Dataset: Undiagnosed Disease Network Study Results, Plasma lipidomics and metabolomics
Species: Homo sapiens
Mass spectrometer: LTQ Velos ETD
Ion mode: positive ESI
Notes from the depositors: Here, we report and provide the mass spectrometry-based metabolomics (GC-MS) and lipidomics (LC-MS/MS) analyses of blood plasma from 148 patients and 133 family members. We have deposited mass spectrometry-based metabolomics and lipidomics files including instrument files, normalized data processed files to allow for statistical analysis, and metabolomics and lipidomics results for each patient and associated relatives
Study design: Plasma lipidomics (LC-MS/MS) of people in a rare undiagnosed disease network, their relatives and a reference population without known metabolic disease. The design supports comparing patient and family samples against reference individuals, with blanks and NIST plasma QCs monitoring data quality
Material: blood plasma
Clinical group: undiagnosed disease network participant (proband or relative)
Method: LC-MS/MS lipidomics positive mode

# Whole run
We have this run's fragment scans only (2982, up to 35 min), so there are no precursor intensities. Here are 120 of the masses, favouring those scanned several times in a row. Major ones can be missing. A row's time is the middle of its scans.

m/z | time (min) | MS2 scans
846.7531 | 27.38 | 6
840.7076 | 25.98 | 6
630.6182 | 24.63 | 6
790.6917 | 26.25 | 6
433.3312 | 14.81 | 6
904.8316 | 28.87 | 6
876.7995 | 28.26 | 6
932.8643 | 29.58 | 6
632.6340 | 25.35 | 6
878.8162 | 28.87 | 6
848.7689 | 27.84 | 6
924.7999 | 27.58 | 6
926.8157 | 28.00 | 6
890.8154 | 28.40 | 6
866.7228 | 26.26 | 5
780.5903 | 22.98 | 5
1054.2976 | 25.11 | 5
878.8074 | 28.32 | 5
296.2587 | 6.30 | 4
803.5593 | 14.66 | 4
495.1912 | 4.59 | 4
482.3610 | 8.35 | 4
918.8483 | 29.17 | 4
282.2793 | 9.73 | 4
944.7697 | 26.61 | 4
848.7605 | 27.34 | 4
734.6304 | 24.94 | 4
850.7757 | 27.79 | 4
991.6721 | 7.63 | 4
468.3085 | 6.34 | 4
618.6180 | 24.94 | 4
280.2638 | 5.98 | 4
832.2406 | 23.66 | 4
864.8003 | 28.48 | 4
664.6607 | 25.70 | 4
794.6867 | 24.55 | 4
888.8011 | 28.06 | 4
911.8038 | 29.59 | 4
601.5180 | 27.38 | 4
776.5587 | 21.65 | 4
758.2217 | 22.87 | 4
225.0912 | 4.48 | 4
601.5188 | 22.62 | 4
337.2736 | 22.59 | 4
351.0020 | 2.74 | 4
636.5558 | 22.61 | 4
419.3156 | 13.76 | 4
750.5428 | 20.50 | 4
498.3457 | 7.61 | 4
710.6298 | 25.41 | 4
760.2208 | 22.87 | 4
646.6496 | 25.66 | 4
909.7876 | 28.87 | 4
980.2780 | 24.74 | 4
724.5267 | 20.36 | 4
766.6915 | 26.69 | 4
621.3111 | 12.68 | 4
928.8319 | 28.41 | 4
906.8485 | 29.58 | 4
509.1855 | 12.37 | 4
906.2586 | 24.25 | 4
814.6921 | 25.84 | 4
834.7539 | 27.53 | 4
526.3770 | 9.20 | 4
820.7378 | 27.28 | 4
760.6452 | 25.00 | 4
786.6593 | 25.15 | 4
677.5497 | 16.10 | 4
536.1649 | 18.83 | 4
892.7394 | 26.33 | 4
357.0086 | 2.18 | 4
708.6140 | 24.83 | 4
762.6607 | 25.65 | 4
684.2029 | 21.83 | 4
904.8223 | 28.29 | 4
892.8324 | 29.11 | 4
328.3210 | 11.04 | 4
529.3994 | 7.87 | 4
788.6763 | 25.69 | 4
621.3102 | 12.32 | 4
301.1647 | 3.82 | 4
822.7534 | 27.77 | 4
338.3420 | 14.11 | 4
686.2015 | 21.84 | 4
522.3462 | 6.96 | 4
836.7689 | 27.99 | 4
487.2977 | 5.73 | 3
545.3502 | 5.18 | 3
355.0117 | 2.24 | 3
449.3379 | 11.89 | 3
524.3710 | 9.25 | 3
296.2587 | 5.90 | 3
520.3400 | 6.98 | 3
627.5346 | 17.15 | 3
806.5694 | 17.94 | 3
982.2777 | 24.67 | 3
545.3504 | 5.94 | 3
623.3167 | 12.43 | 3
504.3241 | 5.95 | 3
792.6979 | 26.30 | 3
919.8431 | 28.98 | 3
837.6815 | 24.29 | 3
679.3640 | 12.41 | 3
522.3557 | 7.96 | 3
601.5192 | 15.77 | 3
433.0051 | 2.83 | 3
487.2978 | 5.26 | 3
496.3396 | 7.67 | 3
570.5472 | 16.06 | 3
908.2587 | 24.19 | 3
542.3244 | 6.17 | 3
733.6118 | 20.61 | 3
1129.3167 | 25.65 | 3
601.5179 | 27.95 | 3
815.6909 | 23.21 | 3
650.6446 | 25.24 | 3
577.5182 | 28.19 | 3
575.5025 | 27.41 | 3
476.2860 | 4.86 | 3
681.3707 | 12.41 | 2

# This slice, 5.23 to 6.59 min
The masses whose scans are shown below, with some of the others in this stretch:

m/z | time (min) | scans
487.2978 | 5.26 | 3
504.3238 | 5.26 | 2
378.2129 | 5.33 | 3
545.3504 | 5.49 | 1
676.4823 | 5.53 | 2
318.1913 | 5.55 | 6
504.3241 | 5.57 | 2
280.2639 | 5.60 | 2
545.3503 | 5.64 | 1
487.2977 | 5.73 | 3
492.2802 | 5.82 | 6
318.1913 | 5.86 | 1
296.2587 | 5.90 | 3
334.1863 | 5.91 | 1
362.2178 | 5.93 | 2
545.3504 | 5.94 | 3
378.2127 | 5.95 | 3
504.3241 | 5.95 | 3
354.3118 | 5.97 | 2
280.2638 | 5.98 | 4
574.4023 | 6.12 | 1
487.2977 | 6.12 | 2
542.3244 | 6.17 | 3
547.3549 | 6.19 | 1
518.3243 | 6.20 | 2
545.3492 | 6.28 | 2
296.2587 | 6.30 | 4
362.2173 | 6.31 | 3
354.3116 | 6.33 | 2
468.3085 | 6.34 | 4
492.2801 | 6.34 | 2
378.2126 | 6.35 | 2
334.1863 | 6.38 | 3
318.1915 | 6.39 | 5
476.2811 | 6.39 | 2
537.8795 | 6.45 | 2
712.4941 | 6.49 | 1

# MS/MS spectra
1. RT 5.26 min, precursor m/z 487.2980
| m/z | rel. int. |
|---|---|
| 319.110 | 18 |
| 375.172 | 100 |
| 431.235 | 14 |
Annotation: [M+H]+ of C29H43O4P; best candidate, uncertain: CC(C)(C)c1cc2c(c(C(C)(C)C)c1)OP(=O)(O)Oc1c(cc(C(C)(C)C)cc1C(C)(C)C)C2. Class: Organic phosphoric acids and derivatives.
Peaks:
319.110 = C17H20O4P+
375.172 = C21H28O4P+
431.235 = C25H36O4P+
Structure candidates for C29H43O4P [M+H]+, most likely first:
CC(C)(C)c1cc2c(c(C(C)(C)C)c1)OP(=O)(O)Oc1c(cc(C(C)(C)C)cc1C(C)(C)C)C2 (0.54)
CC(C)(C)c1ccc2c(C(C)(C)C)c1Cc1c(C(C)(C)C)ccc(c1C(C)(C)C)OP(=O)(O)O2 (0.04)
COP1(=O)Oc2c(cc(C(C)(C)C)cc2C(C)(C)C)-c2cc(C(C)(C)C)cc(C(C)(C)C)c2O1 (0.04)
CC(C)(C)c1cc2c(c(C(C)(C)C)c1)Cc1c(cc(C(C)(C)C)cc1C(C)(C)C)OP(=O)(O)O2 (0.04)
not listed (0.34)

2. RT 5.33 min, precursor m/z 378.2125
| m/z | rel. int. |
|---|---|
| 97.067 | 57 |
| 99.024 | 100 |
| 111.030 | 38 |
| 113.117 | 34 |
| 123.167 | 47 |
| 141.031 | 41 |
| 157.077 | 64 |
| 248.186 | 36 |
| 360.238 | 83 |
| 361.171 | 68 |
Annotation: Tentative composition C17H32NO8+. A better scan would help confirm this.

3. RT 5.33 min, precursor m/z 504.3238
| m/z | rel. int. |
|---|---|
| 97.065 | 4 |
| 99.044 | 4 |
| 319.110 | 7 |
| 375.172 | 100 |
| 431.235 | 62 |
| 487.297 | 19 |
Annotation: Comes out with scan 1, and together they fit one molecule, C29H43O4P, as [M+H]+ there and [M+NH4]+ here. So this ion is probably C29H47NO4P+.
Peaks:
97.065 = C6H9O+
319.110 = C17H20O4P+
375.172 = C21H28O4P+
431.235 = C25H36O4P+
487.297 = C29H44O4P+
Structure candidates for C29H43O4P [M+NH4]+, most likely first:
CC(C)(C)c1cc2c(c(C(C)(C)C)c1)OP(=O)(O)Oc1c(cc(C(C)(C)C)cc1C(C)(C)C)C2 (0.47)
not listed (0.53)

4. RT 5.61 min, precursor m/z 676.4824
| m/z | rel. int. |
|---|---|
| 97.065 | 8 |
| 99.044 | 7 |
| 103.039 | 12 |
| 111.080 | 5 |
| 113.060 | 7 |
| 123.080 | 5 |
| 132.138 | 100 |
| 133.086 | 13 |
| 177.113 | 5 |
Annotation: Tentative formulas, best first: C36H70NO8S+, score 0.69. If right, neutral C36H69NO8S, [M+H]+. Under C36H70NO8S+: peaks explained: 132.138 C7H18NO+, 123.080 C8H11O+, 113.060 C6H9O2+, 111.080 C7H11O+, 103.039 C4H7O3+, 99.044 C5H7O2+, 97.065 C6H9O+.

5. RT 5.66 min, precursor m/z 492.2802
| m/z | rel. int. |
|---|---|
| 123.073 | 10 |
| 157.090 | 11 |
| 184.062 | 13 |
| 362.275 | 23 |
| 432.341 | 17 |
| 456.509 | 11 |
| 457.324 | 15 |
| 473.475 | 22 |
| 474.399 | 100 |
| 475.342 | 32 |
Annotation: The ion is C23H42NO10+. A better scan would help confirm this.

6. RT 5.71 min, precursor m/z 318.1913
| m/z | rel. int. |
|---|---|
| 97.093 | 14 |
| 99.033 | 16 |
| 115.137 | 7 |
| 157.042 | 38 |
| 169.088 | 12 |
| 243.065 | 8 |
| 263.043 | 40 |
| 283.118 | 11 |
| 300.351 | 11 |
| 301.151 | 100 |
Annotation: The ion is C15H28NO6+. A better scan would help confirm this.

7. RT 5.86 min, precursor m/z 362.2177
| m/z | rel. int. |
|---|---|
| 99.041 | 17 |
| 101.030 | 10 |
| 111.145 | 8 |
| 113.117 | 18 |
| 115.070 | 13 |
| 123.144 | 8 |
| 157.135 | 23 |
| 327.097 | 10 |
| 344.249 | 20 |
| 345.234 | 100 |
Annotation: The ion is C17H32NO7+. A better scan would help confirm this. Some main peaks are unassigned, so the spectrum may be mixed.

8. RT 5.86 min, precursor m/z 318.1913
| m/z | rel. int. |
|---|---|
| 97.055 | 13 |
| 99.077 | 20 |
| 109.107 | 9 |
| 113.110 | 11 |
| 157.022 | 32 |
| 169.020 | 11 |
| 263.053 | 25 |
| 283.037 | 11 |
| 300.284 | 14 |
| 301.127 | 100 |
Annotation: The ion is C15H28NO6+. A better scan would help confirm this.

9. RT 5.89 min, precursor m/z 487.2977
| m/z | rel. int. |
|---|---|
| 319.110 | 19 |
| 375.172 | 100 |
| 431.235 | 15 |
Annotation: [M+H]+ of C29H43O4P; best candidate, uncertain: CC(C)(C)c1cc2c(c(C(C)(C)C)c1)OP(=O)(O)Oc1c(cc(C(C)(C)C)cc1C(C)(C)C)C2. Class: Organic phosphoric acids and derivatives.
Peaks:
319.110 = C17H20O4P+
375.172 = C21H28O4P+
431.235 = C25H36O4P+
Structure candidates for C29H43O4P [M+H]+, most likely first:
CC(C)(C)c1cc2c(c(C(C)(C)C)c1)OP(=O)(O)Oc1c(cc(C(C)(C)C)cc1C(C)(C)C)C2 (0.54)
CC(C)(C)c1ccc2c(C(C)(C)C)c1Cc1c(C(C)(C)C)ccc(c1C(C)(C)C)OP(=O)(O)O2 (0.04)
COP1(=O)Oc2c(cc(C(C)(C)C)cc2C(C)(C)C)-c2cc(C(C)(C)C)cc(C(C)(C)C)c2O1 (0.04)
CC(C)(C)c1cc2c(c(C(C)(C)C)c1)Cc1c(cc(C(C)(C)C)cc1C(C)(C)C)OP(=O)(O)O2 (0.04)
not listed (0.34)

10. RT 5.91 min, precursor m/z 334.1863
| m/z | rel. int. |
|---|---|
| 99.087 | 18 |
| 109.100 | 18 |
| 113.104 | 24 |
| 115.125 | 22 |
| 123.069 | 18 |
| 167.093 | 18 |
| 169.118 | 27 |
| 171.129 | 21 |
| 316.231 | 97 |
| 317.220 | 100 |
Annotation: The ion is C15H28NO7+. A better scan would help confirm this.

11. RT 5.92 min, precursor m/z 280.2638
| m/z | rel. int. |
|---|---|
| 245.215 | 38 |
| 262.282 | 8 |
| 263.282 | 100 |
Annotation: The ion is C18H34NO+. A better scan would help confirm this. Some main peaks are unassigned, so the spectrum may be mixed.

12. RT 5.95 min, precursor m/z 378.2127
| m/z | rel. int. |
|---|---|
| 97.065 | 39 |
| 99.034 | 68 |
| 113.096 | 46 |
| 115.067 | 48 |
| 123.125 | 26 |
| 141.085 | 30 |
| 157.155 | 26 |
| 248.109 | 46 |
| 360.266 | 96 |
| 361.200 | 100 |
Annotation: Small ions: 113.096 C7H13O+, 97.065 C6H9O+.

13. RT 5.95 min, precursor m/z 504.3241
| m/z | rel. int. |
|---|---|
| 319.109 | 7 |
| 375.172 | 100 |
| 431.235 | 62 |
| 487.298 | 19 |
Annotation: Tentative composition C29H47NO4P+.
Peaks:
319.109 = C17H20O4P+
375.172 = C21H28O4P+
431.235 = C25H36O4P+
487.298 = C29H44O4P+
Structure candidates for C29H43O4P [M+NH4]+, most likely first:
CC(C)(C)c1cc2c(c(C(C)(C)C)c1)OP(=O)(O)Oc1c(cc(C(C)(C)C)cc1C(C)(C)C)C2 (0.47)
not listed (0.53)

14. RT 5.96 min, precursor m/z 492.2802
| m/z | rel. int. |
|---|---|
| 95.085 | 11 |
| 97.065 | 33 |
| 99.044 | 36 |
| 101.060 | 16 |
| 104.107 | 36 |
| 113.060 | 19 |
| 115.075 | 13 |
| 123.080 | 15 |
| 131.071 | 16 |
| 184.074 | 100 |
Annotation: Small ions: 131.071 C6H11O3+, 123.080 C8H11O+, 115.075 C6H11O2+, 113.060 C6H9O2+, 104.107 C5H14NO+, 101.060 C5H9O2+, 95.085 C7H11+. Possible markers: 104.107 (choline).

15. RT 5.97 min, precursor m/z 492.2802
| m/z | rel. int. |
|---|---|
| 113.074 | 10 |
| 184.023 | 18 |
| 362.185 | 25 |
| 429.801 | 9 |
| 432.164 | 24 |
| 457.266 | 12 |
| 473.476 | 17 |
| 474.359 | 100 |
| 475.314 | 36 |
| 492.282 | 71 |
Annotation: The ion is C23H42NO10+. A better scan would help confirm this.

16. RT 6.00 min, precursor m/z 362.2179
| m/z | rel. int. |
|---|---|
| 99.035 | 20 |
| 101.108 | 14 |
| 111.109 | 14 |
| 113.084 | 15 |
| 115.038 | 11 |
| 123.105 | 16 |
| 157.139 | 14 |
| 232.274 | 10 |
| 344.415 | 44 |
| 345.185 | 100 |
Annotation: The ion is C17H32NO7+. A better scan would help confirm this.

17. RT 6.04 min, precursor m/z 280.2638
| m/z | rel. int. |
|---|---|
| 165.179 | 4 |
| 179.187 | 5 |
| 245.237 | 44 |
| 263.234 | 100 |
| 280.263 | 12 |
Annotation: Tentative composition C18H34NO+.

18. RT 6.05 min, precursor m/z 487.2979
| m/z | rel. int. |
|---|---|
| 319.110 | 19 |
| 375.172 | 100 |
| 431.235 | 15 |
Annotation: [M+H]+ of C29H43O4P; best candidate, uncertain: CC(C)(C)c1cc2c(c(C(C)(C)C)c1)OP(=O)(O)Oc1c(cc(C(C)(C)C)cc1C(C)(C)C)C2. Class: Organic phosphoric acids and derivatives.
Peaks:
319.110 = C17H20O4P+
375.172 = C21H28O4P+
431.235 = C25H36O4P+
Structure candidates for C29H43O4P [M+H]+, most likely first:
CC(C)(C)c1cc2c(c(C(C)(C)C)c1)OP(=O)(O)Oc1c(cc(C(C)(C)C)cc1C(C)(C)C)C2 (0.54)
CC(C)(C)c1ccc2c(C(C)(C)C)c1Cc1c(C(C)(C)C)ccc(c1C(C)(C)C)OP(=O)(O)O2 (0.04)
COP1(=O)Oc2c(cc(C(C)(C)C)cc2C(C)(C)C)-c2cc(C(C)(C)C)cc(C(C)(C)C)c2O1 (0.04)
CC(C)(C)c1cc2c(c(C(C)(C)C)c1)Cc1c(cc(C(C)(C)C)cc1C(C)(C)C)OP(=O)(O)O2 (0.04)
not listed (0.34)

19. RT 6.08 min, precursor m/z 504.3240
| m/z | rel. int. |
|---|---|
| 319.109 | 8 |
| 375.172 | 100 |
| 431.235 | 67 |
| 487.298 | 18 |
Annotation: Tentative composition C29H47NO4P+.
Peaks:
319.109 = C17H20O4P+
375.172 = C21H28O4P+
431.235 = C25H36O4P+
487.298 = C29H44O4P+
Structure candidates for C29H43O4P [M+NH4]+, most likely first:
CC(C)(C)c1cc2c(c(C(C)(C)C)c1)OP(=O)(O)Oc1c(cc(C(C)(C)C)cc1C(C)(C)C)C2 (0.47)
not listed (0.53)

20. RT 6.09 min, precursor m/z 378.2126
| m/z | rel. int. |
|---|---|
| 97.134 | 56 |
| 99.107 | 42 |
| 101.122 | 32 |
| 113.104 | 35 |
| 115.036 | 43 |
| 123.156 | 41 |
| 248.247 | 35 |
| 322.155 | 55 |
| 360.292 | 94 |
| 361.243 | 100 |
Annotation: Unknown.

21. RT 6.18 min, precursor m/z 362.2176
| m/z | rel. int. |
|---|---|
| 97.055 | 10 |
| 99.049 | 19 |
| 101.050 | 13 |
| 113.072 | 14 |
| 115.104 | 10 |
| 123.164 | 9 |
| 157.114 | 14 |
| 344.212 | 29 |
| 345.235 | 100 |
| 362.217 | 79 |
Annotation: The ion is C17H32NO7+. A better scan would help confirm this.

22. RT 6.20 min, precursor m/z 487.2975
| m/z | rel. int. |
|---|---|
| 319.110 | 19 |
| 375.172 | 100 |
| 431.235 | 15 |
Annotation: [M+H]+ of C29H43O4P; best candidate, uncertain: CC(C)(C)c1cc2c(c(C(C)(C)C)c1)OP(=O)(O)Oc1c(cc(C(C)(C)C)cc1C(C)(C)C)C2.
Peaks:
319.110 = C17H20O4P+
375.172 = C21H28O4P+
431.235 = C25H36O4P+
Structure candidates for C29H43O4P [M+H]+, most likely first:
CC(C)(C)c1cc2c(c(C(C)(C)C)c1)OP(=O)(O)Oc1c(cc(C(C)(C)C)cc1C(C)(C)C)C2 (0.54)
CC(C)(C)c1ccc2c(C(C)(C)C)c1Cc1c(C(C)(C)C)ccc(c1C(C)(C)C)OP(=O)(O)O2 (0.04)
COP1(=O)Oc2c(cc(C(C)(C)C)cc2C(C)(C)C)-c2cc(C(C)(C)C)cc(C(C)(C)C)c2O1 (0.04)
CC(C)(C)c1cc2c(c(C(C)(C)C)c1)Cc1c(cc(C(C)(C)C)cc1C(C)(C)C)OP(=O)(O)O2 (0.04)
not listed (0.34)

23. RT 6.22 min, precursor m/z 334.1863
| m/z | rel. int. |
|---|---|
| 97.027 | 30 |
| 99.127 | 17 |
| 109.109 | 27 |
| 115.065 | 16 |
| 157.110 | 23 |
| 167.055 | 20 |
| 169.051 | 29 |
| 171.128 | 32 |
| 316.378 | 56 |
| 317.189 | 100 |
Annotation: The ion is C15H28NO7+. A better scan would help confirm this.

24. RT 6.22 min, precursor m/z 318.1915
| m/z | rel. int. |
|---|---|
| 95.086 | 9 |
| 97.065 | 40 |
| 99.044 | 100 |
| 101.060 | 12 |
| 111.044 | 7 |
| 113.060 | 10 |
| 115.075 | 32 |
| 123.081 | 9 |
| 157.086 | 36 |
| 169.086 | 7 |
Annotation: Likely formula C15H24O6 ([M+NH4]+, ion C15H28NO6+).
Peaks:
95.086 = C7H11+
97.065 = C6H9O+
99.044 = C5H7O2+
101.060 = C5H9O2+
111.044 = C6H7O2+
113.060 = C6H9O2+
115.075 = C6H11O2+
123.081 = C8H11O+
157.086 = C8H13O3+
169.086 = C9H13O3+
Structure candidates for C15H24O6 [M+NH4]+, most likely first:
CC=COC1C(C2COC(C)(C)O2)OC2OC(C)(C)OC21 (0.11)
not listed (0.89)

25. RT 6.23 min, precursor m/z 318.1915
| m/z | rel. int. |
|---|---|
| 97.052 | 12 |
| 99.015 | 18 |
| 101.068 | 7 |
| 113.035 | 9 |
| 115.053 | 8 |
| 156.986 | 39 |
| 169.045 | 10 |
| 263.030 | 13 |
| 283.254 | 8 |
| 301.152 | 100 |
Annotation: The ion is C15H28NO6+. A better scan would help confirm this.

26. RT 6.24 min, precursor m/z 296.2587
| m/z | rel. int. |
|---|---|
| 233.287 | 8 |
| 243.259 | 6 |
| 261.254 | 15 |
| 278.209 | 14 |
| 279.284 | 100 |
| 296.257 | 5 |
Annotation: Tentative composition C18H34NO2+. Some main peaks are unassigned, so the spectrum may be mixed.

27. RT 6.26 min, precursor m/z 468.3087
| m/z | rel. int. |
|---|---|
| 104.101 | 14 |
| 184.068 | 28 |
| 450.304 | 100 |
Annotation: The ion is C22H47NO7P+. A better scan would help confirm this.

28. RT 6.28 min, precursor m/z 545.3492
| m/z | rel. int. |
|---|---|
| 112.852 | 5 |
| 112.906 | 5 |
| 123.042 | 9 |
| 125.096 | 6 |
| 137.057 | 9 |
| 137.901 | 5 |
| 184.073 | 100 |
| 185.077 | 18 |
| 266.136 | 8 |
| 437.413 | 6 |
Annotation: Tentative composition C31H50N2O4P+. This ion alone may not settle the call.
Peaks:
125.096 = C8H13O+
184.073 = C5H15NO4P+

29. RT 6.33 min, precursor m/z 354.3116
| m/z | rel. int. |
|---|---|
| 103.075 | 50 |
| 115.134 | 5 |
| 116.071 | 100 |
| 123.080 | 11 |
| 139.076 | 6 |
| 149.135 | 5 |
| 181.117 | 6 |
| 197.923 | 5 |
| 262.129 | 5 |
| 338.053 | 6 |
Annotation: Small ions: 139.076 C8H11O2+, 123.080 C8H11O+, 116.071 C5H10NO2+. Tentative formulas, best first: C20H40N3O2+, score 0.40.

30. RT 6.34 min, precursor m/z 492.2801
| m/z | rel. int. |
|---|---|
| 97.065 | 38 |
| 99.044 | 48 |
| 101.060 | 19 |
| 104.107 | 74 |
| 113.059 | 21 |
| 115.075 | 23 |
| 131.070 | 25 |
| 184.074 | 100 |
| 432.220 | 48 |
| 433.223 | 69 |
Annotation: Small ions: 104.107 C5H14NO+, 101.060 C5H9O2+. Possible markers: 104.107 (choline).

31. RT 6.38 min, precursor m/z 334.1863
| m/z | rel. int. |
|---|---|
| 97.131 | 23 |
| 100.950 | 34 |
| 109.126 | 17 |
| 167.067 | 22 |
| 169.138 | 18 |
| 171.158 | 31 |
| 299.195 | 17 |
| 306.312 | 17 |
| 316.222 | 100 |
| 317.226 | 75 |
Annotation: The ion is C15H28NO7+. A better scan would help confirm this.

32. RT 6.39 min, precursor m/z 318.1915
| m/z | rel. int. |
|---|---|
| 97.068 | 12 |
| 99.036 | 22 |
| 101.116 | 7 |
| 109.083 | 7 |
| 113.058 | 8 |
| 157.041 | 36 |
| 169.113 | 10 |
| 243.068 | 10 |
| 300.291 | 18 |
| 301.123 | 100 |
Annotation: The ion is C15H28NO6+. A better scan would help confirm this.

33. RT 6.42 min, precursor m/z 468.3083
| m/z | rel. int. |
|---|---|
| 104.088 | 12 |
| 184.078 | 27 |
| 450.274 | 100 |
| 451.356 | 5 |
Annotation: The ion is C22H47NO7P+. A better scan would help confirm this.

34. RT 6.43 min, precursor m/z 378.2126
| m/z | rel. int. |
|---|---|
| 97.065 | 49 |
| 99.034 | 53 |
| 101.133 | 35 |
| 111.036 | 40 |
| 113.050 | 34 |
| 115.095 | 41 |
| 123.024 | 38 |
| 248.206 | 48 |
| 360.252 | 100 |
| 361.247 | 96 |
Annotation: Small ions: 101.133 C7H17+, 97.065 C6H9O+.

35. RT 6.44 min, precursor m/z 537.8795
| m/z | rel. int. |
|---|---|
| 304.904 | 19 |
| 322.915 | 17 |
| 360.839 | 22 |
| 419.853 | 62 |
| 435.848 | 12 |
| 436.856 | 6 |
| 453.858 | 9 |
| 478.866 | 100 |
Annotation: Likely inorganic or metal-containing ion.

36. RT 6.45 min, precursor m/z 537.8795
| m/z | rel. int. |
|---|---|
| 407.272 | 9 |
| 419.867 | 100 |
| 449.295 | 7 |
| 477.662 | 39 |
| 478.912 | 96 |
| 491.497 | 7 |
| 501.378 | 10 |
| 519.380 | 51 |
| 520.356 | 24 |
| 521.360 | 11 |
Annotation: Likely inorganic or metal-containing ion. A better scan would help confirm this.

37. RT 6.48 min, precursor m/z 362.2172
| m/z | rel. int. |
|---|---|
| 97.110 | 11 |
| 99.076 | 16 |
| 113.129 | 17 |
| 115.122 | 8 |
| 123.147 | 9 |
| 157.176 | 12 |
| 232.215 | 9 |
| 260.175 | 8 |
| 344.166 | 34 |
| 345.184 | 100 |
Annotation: The ion is C17H32NO7+. A better scan would help confirm this.

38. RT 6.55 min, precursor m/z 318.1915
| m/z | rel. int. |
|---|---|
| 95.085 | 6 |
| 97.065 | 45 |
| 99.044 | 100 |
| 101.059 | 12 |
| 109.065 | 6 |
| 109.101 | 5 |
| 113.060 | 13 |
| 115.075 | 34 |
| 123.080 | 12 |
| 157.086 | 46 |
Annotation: Likely formula C15H24O6 ([M+NH4]+, ion C15H28NO6+).
Peaks:
95.085 = C7H11+
97.065 = C6H9O+
99.044 = C5H7O2+
101.059 = C5H9O2+
109.065 = C7H9O+
109.101 = C8H13+
113.060 = C6H9O2+
115.075 = C6H11O2+
123.080 = C8H11O+
157.086 = C8H13O3+
Structure candidates for C15H24O6 [M+NH4]+, most likely first:
CC=COC1C(C2COC(C)(C)O2)OC2OC(C)(C)OC21 (0.11)
not listed (0.89)

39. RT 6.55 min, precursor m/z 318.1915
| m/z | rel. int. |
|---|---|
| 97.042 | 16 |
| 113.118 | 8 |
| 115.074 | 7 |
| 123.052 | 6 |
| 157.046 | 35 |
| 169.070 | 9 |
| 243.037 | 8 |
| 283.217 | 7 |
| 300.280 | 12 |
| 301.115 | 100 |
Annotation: The ion is C15H28NO6+. A better scan would help confirm this. Some main peaks are unassigned, so the spectrum may be mixed.

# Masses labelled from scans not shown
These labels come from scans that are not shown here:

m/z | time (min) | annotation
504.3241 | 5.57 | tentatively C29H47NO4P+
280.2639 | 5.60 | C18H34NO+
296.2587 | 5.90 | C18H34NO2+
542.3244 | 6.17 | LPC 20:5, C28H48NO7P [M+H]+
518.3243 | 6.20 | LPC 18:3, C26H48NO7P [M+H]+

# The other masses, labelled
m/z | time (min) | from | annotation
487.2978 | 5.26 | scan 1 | tentatively CC(C)(C)c1cc2c(c(C(C)(C)C)c1)OP(=O)(O)Oc1c(cc(C(C)(C)C)cc1C(C)(C)C)C2, C29H43O4P [M+H]+, usually a lab contaminant
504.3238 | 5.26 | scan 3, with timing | probably [M+NH4]+ of the molecule that gives 487.2978 (C29H43O4P), usually a lab contaminant
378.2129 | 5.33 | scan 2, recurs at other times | tentatively C17H32NO8+ (perhaps background, or a peak's tail)
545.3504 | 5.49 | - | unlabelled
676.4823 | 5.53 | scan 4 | unlabelled
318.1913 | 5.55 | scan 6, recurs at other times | probably C15H28NO6+ (perhaps background, or a peak's tail)
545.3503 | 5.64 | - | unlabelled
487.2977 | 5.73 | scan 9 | tentatively CC(C)(C)c1cc2c(c(C(C)(C)C)c1)OP(=O)(O)Oc1c(cc(C(C)(C)C)cc1C(C)(C)C)C2, C29H43O4P [M+H]+, usually a lab contaminant
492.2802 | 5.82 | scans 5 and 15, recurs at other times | probably C23H42NO10+ (perhaps background, or a peak's tail)
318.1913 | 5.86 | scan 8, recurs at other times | probably C15H28NO6+ (perhaps background, or a peak's tail)
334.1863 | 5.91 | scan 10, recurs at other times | probably C15H28NO7+ (perhaps background, or a peak's tail)
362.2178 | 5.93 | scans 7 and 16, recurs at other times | probably C17H32NO7+ (the spectrum may be mixed) (perhaps background, or a peak's tail)
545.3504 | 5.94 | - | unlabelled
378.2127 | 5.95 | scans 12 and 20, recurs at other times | unlabelled (perhaps background, or a peak's tail)
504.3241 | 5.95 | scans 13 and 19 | tentatively C29H47NO4P+
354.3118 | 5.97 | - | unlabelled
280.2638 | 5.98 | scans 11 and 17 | probably C18H34NO+ (the spectrum may be mixed)
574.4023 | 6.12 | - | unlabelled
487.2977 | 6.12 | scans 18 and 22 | tentatively CC(C)(C)c1cc2c(c(C(C)(C)C)c1)OP(=O)(O)Oc1c(cc(C(C)(C)C)cc1C(C)(C)C)C2, C29H43O4P [M+H]+, usually a lab contaminant
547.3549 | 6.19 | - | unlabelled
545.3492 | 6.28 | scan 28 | tentatively C31H50N2O4P+
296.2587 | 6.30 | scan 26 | tentatively C18H34NO2+ (the spectrum may be mixed)
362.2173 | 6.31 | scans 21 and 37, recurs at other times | probably C17H32NO7+ (perhaps background, or a peak's tail)
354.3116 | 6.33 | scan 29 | unlabelled
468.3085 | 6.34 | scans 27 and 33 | probably C22H47NO7P+
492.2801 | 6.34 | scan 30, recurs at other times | unlabelled (perhaps background, or a peak's tail)
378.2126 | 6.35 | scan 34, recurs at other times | unlabelled (perhaps background, or a peak's tail)
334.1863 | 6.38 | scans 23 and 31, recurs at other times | probably C15H28NO7+ (perhaps background, or a peak's tail)
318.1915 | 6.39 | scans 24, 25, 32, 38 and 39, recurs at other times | probably C15H24O6 [M+NH4]+ (perhaps background, or a peak's tail)
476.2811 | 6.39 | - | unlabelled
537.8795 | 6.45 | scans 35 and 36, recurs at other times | probably an inorganic or metal-containing ion (perhaps background, or a peak's tail)
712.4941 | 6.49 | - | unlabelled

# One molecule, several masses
- At 5.26 min, 2 masses probably come from one molecule, tentatively CC(C)(C)c1cc2c(c(C(C)(C)C)c1)OP(=O)(O)Oc1c(cc(C(C)(C)C)cc1C(C)(C)C)C2 (C29H43O4P), usually a lab contaminant: 487.2978 [M+H]+ and 504.3238 [M+NH4]+.